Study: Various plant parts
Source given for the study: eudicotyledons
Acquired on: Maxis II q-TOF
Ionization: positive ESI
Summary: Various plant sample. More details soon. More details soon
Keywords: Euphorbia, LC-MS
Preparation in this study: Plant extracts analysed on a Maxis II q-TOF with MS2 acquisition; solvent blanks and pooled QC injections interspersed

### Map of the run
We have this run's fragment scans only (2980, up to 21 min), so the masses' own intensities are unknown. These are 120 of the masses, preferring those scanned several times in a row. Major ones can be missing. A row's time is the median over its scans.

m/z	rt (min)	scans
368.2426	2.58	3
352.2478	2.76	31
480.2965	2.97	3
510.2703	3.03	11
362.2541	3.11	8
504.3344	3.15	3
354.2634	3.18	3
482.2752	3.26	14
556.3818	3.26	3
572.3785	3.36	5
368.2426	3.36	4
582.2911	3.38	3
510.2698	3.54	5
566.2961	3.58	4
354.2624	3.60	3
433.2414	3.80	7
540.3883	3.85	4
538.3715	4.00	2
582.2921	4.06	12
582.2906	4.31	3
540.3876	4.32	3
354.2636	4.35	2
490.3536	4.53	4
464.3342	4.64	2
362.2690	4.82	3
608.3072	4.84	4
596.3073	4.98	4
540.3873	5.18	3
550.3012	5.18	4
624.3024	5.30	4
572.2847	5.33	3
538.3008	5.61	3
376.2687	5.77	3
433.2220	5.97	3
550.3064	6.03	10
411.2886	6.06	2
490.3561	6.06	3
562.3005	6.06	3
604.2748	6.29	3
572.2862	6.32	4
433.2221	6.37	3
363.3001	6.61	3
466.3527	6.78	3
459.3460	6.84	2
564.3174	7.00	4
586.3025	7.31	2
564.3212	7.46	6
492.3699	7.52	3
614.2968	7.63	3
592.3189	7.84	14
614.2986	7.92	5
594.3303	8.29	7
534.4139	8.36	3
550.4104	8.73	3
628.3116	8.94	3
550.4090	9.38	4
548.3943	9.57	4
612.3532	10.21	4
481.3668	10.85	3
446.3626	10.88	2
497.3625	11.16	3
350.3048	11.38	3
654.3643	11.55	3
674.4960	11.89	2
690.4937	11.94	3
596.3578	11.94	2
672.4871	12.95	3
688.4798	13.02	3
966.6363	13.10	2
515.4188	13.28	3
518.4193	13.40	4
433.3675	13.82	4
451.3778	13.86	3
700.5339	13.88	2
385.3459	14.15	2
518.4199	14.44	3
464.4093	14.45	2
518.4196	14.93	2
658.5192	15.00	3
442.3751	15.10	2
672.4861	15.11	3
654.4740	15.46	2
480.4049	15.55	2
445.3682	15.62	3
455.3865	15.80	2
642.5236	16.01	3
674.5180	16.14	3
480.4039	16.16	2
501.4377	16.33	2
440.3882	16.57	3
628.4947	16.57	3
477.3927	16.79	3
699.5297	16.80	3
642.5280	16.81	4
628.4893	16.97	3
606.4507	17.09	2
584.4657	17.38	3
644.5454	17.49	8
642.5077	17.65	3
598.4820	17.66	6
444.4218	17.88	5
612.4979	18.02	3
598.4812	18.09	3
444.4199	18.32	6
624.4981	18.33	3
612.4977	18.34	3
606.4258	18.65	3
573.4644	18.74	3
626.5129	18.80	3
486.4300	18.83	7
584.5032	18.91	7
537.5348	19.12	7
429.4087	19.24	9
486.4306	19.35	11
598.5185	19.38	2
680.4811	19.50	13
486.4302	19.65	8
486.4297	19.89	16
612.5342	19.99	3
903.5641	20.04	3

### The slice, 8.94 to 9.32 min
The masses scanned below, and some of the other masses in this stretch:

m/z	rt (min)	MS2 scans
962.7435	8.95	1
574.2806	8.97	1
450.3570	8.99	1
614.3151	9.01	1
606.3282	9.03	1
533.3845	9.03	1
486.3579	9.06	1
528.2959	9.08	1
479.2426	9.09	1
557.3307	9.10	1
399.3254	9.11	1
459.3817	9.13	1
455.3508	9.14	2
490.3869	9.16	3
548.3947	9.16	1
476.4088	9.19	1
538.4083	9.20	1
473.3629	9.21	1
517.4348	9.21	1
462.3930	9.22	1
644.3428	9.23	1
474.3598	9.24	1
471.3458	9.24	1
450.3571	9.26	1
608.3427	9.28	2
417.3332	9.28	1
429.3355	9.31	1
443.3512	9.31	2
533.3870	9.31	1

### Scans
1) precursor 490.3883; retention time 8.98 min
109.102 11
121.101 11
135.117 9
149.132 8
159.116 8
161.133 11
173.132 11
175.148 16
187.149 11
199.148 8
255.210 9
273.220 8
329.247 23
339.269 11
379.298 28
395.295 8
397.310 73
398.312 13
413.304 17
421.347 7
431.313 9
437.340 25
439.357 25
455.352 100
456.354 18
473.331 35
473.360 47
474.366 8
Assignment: Best ion formula, uncertain: C30H52NO4+. Confidence 0.81.
Peak assignments:
  109.102: C8H13+
  159.116: C12H15+
  173.132: C13H17+
  175.148: C13H19+
  187.149: C14H19+
  199.148: C15H19+
  255.210: C19H27+
  273.220: C19H29O+
  329.247: C22H33O2+
  379.298: C27H39O+
  395.295: C27H39O2+
  397.310: C27H41O2+
  413.304: C27H41O3+
  431.313: C27H43O4+ (loss of C3H9N)
  437.340: C30H45O2+ (loss of 2 H2O + NH3)
  455.352: C30H47O3+ (loss of H2O + NH3)
  473.360: C30H49O4+ (loss of NH3)

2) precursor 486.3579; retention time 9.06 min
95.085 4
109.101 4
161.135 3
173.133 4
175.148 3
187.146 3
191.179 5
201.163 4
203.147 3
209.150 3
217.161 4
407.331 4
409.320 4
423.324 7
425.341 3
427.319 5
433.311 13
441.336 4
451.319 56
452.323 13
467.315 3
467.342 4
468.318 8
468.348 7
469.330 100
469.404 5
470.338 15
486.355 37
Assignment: C30H48NO4+; most likely C30H44O4 as [M+NH4]+. No structure assigned. Confidence 0.92.
Peak assignments:
  109.101: C8H13+
  423.324: C29H43O2+ (loss of CH5NO2)
  427.319: C28H43O3+ (loss of C2H5NO)
  433.311: C30H41O2+ (loss of 2 H2O + NH3)
  451.319: C30H43O3+ (loss of H2O + NH3)
  468.348: C30H46NO3+ (loss of H2O)
  469.330: C30H45O4+ (loss of NH3)
  486.355: precursor

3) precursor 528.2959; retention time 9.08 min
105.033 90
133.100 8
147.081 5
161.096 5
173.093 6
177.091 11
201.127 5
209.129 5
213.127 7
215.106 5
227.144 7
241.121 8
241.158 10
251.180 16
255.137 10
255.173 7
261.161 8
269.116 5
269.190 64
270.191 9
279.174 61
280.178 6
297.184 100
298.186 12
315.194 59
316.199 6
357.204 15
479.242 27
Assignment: Best ion formula, uncertain: C30H42NO7+. Confidence 0.54.
Chance of each structure for C30H38O7 [M+NH4]+:
  C=C1C(=O)C23C(O)CC4C(C)(C)CCCC4(COC(C)=O)C2C(O)CC1C3OC(=O)c1ccc(C)cc1 13%
  C=C1C(=O)C23C(O)CC4C(C)(C)CCCC4(COC(C)=O)C2C(O)CC1C3OC(=O)c1cccc(C)c1 8%
  C=C1C(=O)C23C(O)CC4C(C)(C)CCCC4(COC(C)=O)C2C(O)CC1C3OC(=O)c1ccccc1C 6%
  none of these 73%
Peak assignments:
  105.033: C7H5O+
  133.100: C10H13+
  147.081: C10H11O+
  161.096: C11H13O+
  177.091: C11H13O2+
  201.127: C14H17O+
  213.127: C15H17O+
  215.106: C14H15O2+
  227.144: C16H19O+
  241.121: C16H17O2+
  241.158: C17H21O+
  251.180: C19H23+
  255.137: C17H19O2+
  255.173: C18H23O+
  261.161: C20H21+
  269.116: C17H17O3+
  269.190: C19H25O+
  279.174: C20H23O+
  297.184: C20H25O2+
  315.194: C20H27O3+
  357.204: C22H29O4+
  479.242: C29H35O6+

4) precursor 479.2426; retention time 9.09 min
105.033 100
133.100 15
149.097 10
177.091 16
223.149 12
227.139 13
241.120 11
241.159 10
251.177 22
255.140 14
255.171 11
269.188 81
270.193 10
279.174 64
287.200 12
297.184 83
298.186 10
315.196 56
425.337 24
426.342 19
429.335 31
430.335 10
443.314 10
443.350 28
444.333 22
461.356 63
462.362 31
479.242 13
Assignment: C29H35O6+; most likely C29H34O6 as [M+H]+. No structure assigned. Confidence 0.80.
Chance of each structure for C29H34O6 [M+H]+:
  CC(=O)OC1C(C)=CC23C(=O)C(C=C(C)C(OC(=O)c4ccccc4)C12O)C1C(CC3C)C1(C)C 32%
  CC(=O)OC1C(C)=CC2C(=O)C3(C=C(C)C(OC(=O)c4ccccc4)C13O)C(C)CC1C2C1(C)C 5%
  none of these 63%
Peak assignments:
  105.033: C7H5O+
  133.100: C10H13+
  149.097: C10H13O+
  177.091: C11H13O2+
  223.149: C17H19+
  241.120: C16H17O2+
  241.159: C17H21O+
  251.177: C19H23+
  255.140: C17H19O2+
  255.171: C18H23O+
  269.188: C19H25O+
  279.174: C20H23O+
  287.200: C19H27O2+
  297.184: C20H25O2+
  315.196: C20H27O3+
  479.242: precursor

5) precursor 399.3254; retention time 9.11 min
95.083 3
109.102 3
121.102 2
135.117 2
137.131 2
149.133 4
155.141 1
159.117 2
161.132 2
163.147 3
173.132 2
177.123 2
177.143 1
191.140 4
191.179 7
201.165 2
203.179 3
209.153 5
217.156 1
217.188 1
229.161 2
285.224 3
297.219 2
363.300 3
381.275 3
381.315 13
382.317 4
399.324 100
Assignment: C27H43O2+; most likely C27H42O2 as [M+H]+. No structure assigned. Confidence 0.83.
Peak assignments:
  109.102: C8H13+
  137.131: C10H17+
  155.141: C10H19O+
  159.117: C12H15+
  173.132: C13H17+
  201.165: C15H21+
  209.153: C13H21O2+
  217.156: C15H21O+
  229.161: C16H21O+
  285.224: C20H29O+
  297.219: C21H29O+
  363.300: C27H39+ (loss of 2 H2O)
  381.315: C27H41O+ (loss of H2O)
  399.324: precursor

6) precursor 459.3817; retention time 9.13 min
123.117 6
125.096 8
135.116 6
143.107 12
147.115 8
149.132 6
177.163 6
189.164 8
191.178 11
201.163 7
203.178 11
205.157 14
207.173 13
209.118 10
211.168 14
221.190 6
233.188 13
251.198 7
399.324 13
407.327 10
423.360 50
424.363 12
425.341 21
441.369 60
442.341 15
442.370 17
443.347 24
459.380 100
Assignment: C30H51O3+; most likely C30H50O3 as [M+H]+. No structure assigned. Confidence 0.85.
Peak assignments:
  125.096: C8H13O+
  143.107: C8H15O2+
  147.115: C11H15+
  177.163: C13H21+
  201.163: C15H21+
  205.157: C14H21O+
  207.173: C14H23O+
  209.118: C12H17O3+
  211.168: C13H23O2+
  221.190: C15H25O+
  233.188: C16H25O+
  251.198: C16H27O2+
  399.324: C27H43O2+ (loss of C3H8O)
  407.327: C29H43O+
  423.360: C30H47O+ (loss of 2 H2O)
  425.341: C29H45O2+
  441.369: C30H49O2+ (loss of H2O)
  443.347: C29H47O3+ (loss of CH4)
  459.380: precursor

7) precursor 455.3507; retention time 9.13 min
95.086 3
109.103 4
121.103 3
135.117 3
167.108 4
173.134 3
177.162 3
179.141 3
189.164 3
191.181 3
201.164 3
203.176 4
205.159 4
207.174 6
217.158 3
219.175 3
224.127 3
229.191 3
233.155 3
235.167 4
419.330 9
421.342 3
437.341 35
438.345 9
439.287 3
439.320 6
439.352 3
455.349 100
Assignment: C30H47O3+; most likely C30H46O3 as [M+H]+. No structure assigned. Confidence 0.77.
Peak assignments:
  95.086: C7H11+
  167.108: C10H15O2+
  173.134: C13H17+
  177.162: C13H21+
  179.141: C12H19O+
  201.164: C15H21+
  205.159: C14H21O+
  207.174: C14H23O+
  217.158: C15H21O+
  219.175: C15H23O+
  233.155: C15H21O2+
  235.167: C15H23O2+
  419.330: C30H43O+ (loss of 2 H2O)
  437.341: C30H45O2+ (loss of H2O)
  439.320: C29H43O3+ (loss of CH4)
  455.349: precursor

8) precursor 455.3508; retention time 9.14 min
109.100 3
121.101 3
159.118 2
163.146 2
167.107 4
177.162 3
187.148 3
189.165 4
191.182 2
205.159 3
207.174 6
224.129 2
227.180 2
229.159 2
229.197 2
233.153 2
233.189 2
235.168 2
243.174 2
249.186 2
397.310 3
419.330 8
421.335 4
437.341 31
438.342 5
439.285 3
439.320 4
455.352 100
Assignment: C30H47O3+; most likely C30H46O3 as [M+H]+. No structure assigned. Confidence 0.75.
Peak assignments:
  109.100: C8H13+
  159.118: C12H15+
  167.107: C10H15O2+
  177.162: C13H21+
  187.148: C14H19+
  205.159: C14H21O+
  207.174: C14H23O+
  227.180: C17H23+
  229.159: C16H21O+
  233.153: C15H21O2+
  233.189: C16H25O+
  235.168: C15H23O2+
  243.174: C17H23O+
  249.186: C16H25O2+
  397.310: C27H41O2+ (loss of C3H6O)
  419.330: C30H43O+ (loss of 2 H2O)
  437.341: C30H45O2+ (loss of H2O)
  439.320: C29H43O3+ (loss of CH4)
  455.352: precursor

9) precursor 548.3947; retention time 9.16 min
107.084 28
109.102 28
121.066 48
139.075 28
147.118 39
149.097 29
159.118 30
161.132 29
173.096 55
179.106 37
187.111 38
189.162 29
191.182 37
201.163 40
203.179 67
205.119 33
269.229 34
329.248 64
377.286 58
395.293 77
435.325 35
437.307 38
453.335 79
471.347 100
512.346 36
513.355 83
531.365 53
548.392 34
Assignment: Composition C32H54NO6+; not identified further. Confidence 0.92.
Peak assignments:
  107.084: C8H11+
  109.102: C8H13+
  121.066: C8H9O+
  139.075: C8H11O2+
  147.118: C11H15+
  149.097: C10H13O+
  159.118: C12H15+
  173.096: C12H13O+
  179.106: C11H15O2+
  187.111: C13H15O+
  201.163: C15H21+
  269.229: C20H29+
  329.248: C22H33O2+
  377.286: C20H41O6+
  435.325: C30H43O2+
  437.307: C29H41O3+
  453.335: C30H45O3+
  471.347: C30H47O4+ (loss of C2H7NO2)
  513.355: C32H49O5+ (loss of H2O + NH3)
  531.365: C32H51O6+ (loss of NH3)
  548.392: precursor

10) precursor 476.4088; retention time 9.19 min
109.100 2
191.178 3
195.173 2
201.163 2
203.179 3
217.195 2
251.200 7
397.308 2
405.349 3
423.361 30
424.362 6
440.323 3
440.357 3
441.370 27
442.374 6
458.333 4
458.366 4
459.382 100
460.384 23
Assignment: C30H54NO3+; most likely C30H50O3 as [M+NH4]+. No structure assigned. Confidence 0.96.
Peak assignments:
  251.200: C16H27O2+
  423.361: C30H47O+ (loss of 2 H2O + NH3)
  441.370: C30H49O2+ (loss of H2O + NH3)
  459.382: C30H51O3+ (loss of NH3)

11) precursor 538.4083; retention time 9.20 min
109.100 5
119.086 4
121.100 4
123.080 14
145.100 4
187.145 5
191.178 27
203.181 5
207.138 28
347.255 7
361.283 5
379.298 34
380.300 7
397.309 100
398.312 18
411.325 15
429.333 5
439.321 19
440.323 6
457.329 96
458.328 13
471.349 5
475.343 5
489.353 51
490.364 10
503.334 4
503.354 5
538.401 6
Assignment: Best ion formula, uncertain: C31H56NO6+. Confidence 0.51.
Peak assignments:
  109.100: C8H13+
  119.086: C9H11+
  123.080: C8H11O+
  145.100: C11H13+
  207.138: C13H19O2+
  347.255: C22H35O3+
  411.325: C28H43O2+
  429.333: C28H45O3+
  439.321: C29H43O3+
  457.329: C29H45O4+
  458.328: C28H44NO4+
  471.349: C30H47O4+
  475.343: C29H47O5+
  489.353: C30H49O5+

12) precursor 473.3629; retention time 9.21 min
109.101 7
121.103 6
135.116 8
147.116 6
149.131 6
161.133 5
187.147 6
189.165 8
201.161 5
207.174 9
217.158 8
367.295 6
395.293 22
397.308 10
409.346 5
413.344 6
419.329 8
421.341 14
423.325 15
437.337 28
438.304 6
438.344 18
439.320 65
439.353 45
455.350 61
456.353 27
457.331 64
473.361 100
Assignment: Composition C30H49O4+; not identified further. A better scan would help confirm this. Confidence 0.92.
Peak assignments:
  109.101: C8H13+
  147.116: C11H15+
  187.147: C14H19+
  201.161: C15H21+
  207.174: C14H23O+
  217.158: C15H21O+
  367.295: C26H39O+
  395.293: C27H39O2+
  397.308: C27H41O2+ (loss of C3H8O2)
  409.346: C29H45O+ (loss of CH2O2 + H2O)
  413.344: C28H45O2+ (loss of C2H4O2)
  419.329: C30H43O+ (loss of 3 H2O)
  423.325: C29H43O2+
  437.337: C30H45O2+ (loss of 2 H2O)
  439.320: C29H43O3+
  455.350: C30H47O3+ (loss of H2O)
  457.331: C29H45O4+ (loss of CH4)
  473.361: precursor

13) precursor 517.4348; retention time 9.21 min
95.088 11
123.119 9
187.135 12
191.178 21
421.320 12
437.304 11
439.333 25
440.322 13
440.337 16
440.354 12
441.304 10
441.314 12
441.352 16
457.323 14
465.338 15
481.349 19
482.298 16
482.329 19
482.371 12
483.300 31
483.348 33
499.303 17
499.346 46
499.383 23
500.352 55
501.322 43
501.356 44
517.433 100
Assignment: Composition C32H57N2O3+; not identified further. Another ion of the same compound would help confirm this. Some main peaks are unassigned, so the spectrum may be mixed.

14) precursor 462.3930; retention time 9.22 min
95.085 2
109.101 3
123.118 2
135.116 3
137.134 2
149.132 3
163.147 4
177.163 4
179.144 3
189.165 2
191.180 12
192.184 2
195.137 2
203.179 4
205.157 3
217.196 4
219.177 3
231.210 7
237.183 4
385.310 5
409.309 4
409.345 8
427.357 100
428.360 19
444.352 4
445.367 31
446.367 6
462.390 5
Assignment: Best ion formula, uncertain: C29H52NO3+. A better scan would help confirm this. Confidence 0.82.
Peak assignments:
  217.196: C16H25+
  231.210: C17H27+
  237.183: C15H25O2+
  385.310: C26H41O2+
  409.345: C29H45O+ (loss of 2 H2O + NH3)
  427.357: C29H47O2+ (loss of H2O + NH3)
  445.367: C29H49O3+ (loss of NH3)
  446.367: C28H48NO3+ (loss of CH4)
  462.390: precursor

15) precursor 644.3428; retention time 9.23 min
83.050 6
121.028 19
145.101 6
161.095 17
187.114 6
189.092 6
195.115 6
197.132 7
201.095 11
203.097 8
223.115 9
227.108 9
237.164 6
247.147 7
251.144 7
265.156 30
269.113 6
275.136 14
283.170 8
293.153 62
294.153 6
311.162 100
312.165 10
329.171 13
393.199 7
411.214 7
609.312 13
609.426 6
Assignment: C35H50NO10+; most likely C35H46O10 as [M+NH4]+. No structure assigned. A better scan would help confirm this. Confidence 0.71.
Peak assignments:
  83.050: C5H7O+
  121.028: C7H5O2+
  145.101: C11H13+
  161.095: C11H13O+
  189.092: C12H13O2+
  195.115: C15H15+
  197.132: C15H17+
  223.115: C9H19O6+
  227.108: C15H15O2+
  237.164: C18H21+
  247.147: C19H19+
  251.144: C18H19O+
  265.156: C19H21O+
  283.170: C19H23O2+
  293.153: C20H21O2+
  294.153: C12H24NO7+
  311.162: C20H23O3+
  329.171: C20H25O4+
  411.214: C25H31O5+
  609.312: C35H45O9+ (loss of H2O + NH3)

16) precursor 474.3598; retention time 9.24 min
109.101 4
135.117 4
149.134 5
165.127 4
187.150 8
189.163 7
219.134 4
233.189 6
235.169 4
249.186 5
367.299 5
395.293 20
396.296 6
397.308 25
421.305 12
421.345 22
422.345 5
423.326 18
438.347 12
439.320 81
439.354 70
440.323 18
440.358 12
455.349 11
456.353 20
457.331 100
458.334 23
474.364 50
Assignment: Best ion formula, uncertain: C29H48NO4+. Confidence 0.78.
Peak assignments:
  109.101: C8H13+
  165.127: C11H17O+
  187.150: C14H19+
  233.189: C16H25O+
  235.169: C15H23O2+
  249.186: C16H25O2+
  367.299: C26H39O+
  395.293: C27H39O2+
  397.308: C27H41O2+ (loss of C2H7NO2)
  421.305: C29H41O2+ (loss of 2 H2O + NH3)
  439.320: C29H43O3+ (loss of H2O + NH3)
  457.331: C29H45O4+ (loss of NH3)

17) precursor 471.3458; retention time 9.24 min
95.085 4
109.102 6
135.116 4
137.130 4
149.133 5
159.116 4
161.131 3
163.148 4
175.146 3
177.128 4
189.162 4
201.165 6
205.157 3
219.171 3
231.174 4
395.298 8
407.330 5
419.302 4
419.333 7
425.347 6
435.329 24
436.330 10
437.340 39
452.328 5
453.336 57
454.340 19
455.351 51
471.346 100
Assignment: C30H47O4+; most likely C30H46O4 as [M+H]+. No structure assigned. Confidence 0.76.
Peak assignments:
  95.085: C7H11+
  109.102: C8H13+
  137.130: C10H17+
  159.116: C12H15+
  175.146: C13H19+
  177.128: C12H17O+
  201.165: C15H21+
  205.157: C14H21O+
  231.174: C16H23O+
  395.298: C27H39O2+ (loss of C3H8O2)
  407.330: C29H43O+ (loss of CH2O2 + H2O)
  435.329: C30H43O2+ (loss of 2 H2O)
  453.336: C30H45O3+ (loss of H2O)
  471.346: precursor

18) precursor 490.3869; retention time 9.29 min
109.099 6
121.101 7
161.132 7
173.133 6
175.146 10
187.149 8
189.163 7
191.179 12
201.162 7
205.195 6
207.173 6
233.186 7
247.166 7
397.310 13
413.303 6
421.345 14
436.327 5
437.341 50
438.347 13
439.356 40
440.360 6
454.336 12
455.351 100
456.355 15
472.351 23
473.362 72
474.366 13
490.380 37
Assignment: C30H52NO4+; most likely C30H48O4 as [M+NH4]+. No structure assigned. Confidence 0.97.
Peak assignments:
  173.133: C13H17+
  175.146: C13H19+
  187.149: C14H19+
  201.162: C15H21+
  205.195: C15H25+
  207.173: C14H23O+
  247.166: C16H23O2+
  397.310: C27H41O2+
  413.303: C27H41O3+
  437.341: C30H45O2+ (loss of 2 H2O + NH3)
  455.351: C30H47O3+ (loss of H2O + NH3)
  473.362: C30H49O4+ (loss of NH3)

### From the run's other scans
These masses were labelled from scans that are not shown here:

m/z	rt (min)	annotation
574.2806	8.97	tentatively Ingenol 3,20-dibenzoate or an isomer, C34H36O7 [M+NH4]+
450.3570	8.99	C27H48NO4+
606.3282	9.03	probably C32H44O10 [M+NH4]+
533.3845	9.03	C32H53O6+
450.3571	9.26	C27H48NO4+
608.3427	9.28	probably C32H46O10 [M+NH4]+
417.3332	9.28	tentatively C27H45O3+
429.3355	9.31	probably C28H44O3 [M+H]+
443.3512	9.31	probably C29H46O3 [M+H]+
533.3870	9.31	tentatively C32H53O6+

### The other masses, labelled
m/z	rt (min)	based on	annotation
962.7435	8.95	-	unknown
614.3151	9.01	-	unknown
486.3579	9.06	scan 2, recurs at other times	probably C30H44O4 [M+NH4]+ (perhaps background, or a peak's tail)
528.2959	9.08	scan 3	tentatively C30H42NO7+
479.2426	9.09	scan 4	probably C29H34O6 [M+H]+
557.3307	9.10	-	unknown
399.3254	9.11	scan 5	probably C27H42O2 [M+H]+
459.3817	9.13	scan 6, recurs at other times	probably C30H50O3 [M+H]+ (perhaps background, or a peak's tail)
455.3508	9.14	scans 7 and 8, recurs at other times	probably C30H46O3 [M+H]+ (perhaps background, or a peak's tail)
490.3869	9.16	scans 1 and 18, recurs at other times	probably C30H48O4 [M+NH4]+ (perhaps background, or a peak's tail)
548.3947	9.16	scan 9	C32H54NO6+
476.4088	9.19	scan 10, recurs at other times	probably C30H50O3 [M+NH4]+ (perhaps background, or a peak's tail)
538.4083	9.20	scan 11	tentatively C31H56NO6+
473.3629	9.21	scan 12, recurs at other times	probably C30H49O4+ (perhaps background, or a peak's tail)
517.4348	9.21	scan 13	probably C32H57N2O3+ (the spectrum may be mixed)
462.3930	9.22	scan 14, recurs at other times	tentatively C29H52NO3+ (perhaps background, or a peak's tail)
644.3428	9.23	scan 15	probably C35H46O10 [M+NH4]+
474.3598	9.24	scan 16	tentatively C29H48NO4+
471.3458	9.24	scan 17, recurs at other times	probably C30H46O4 [M+H]+ (perhaps background, or a peak's tail)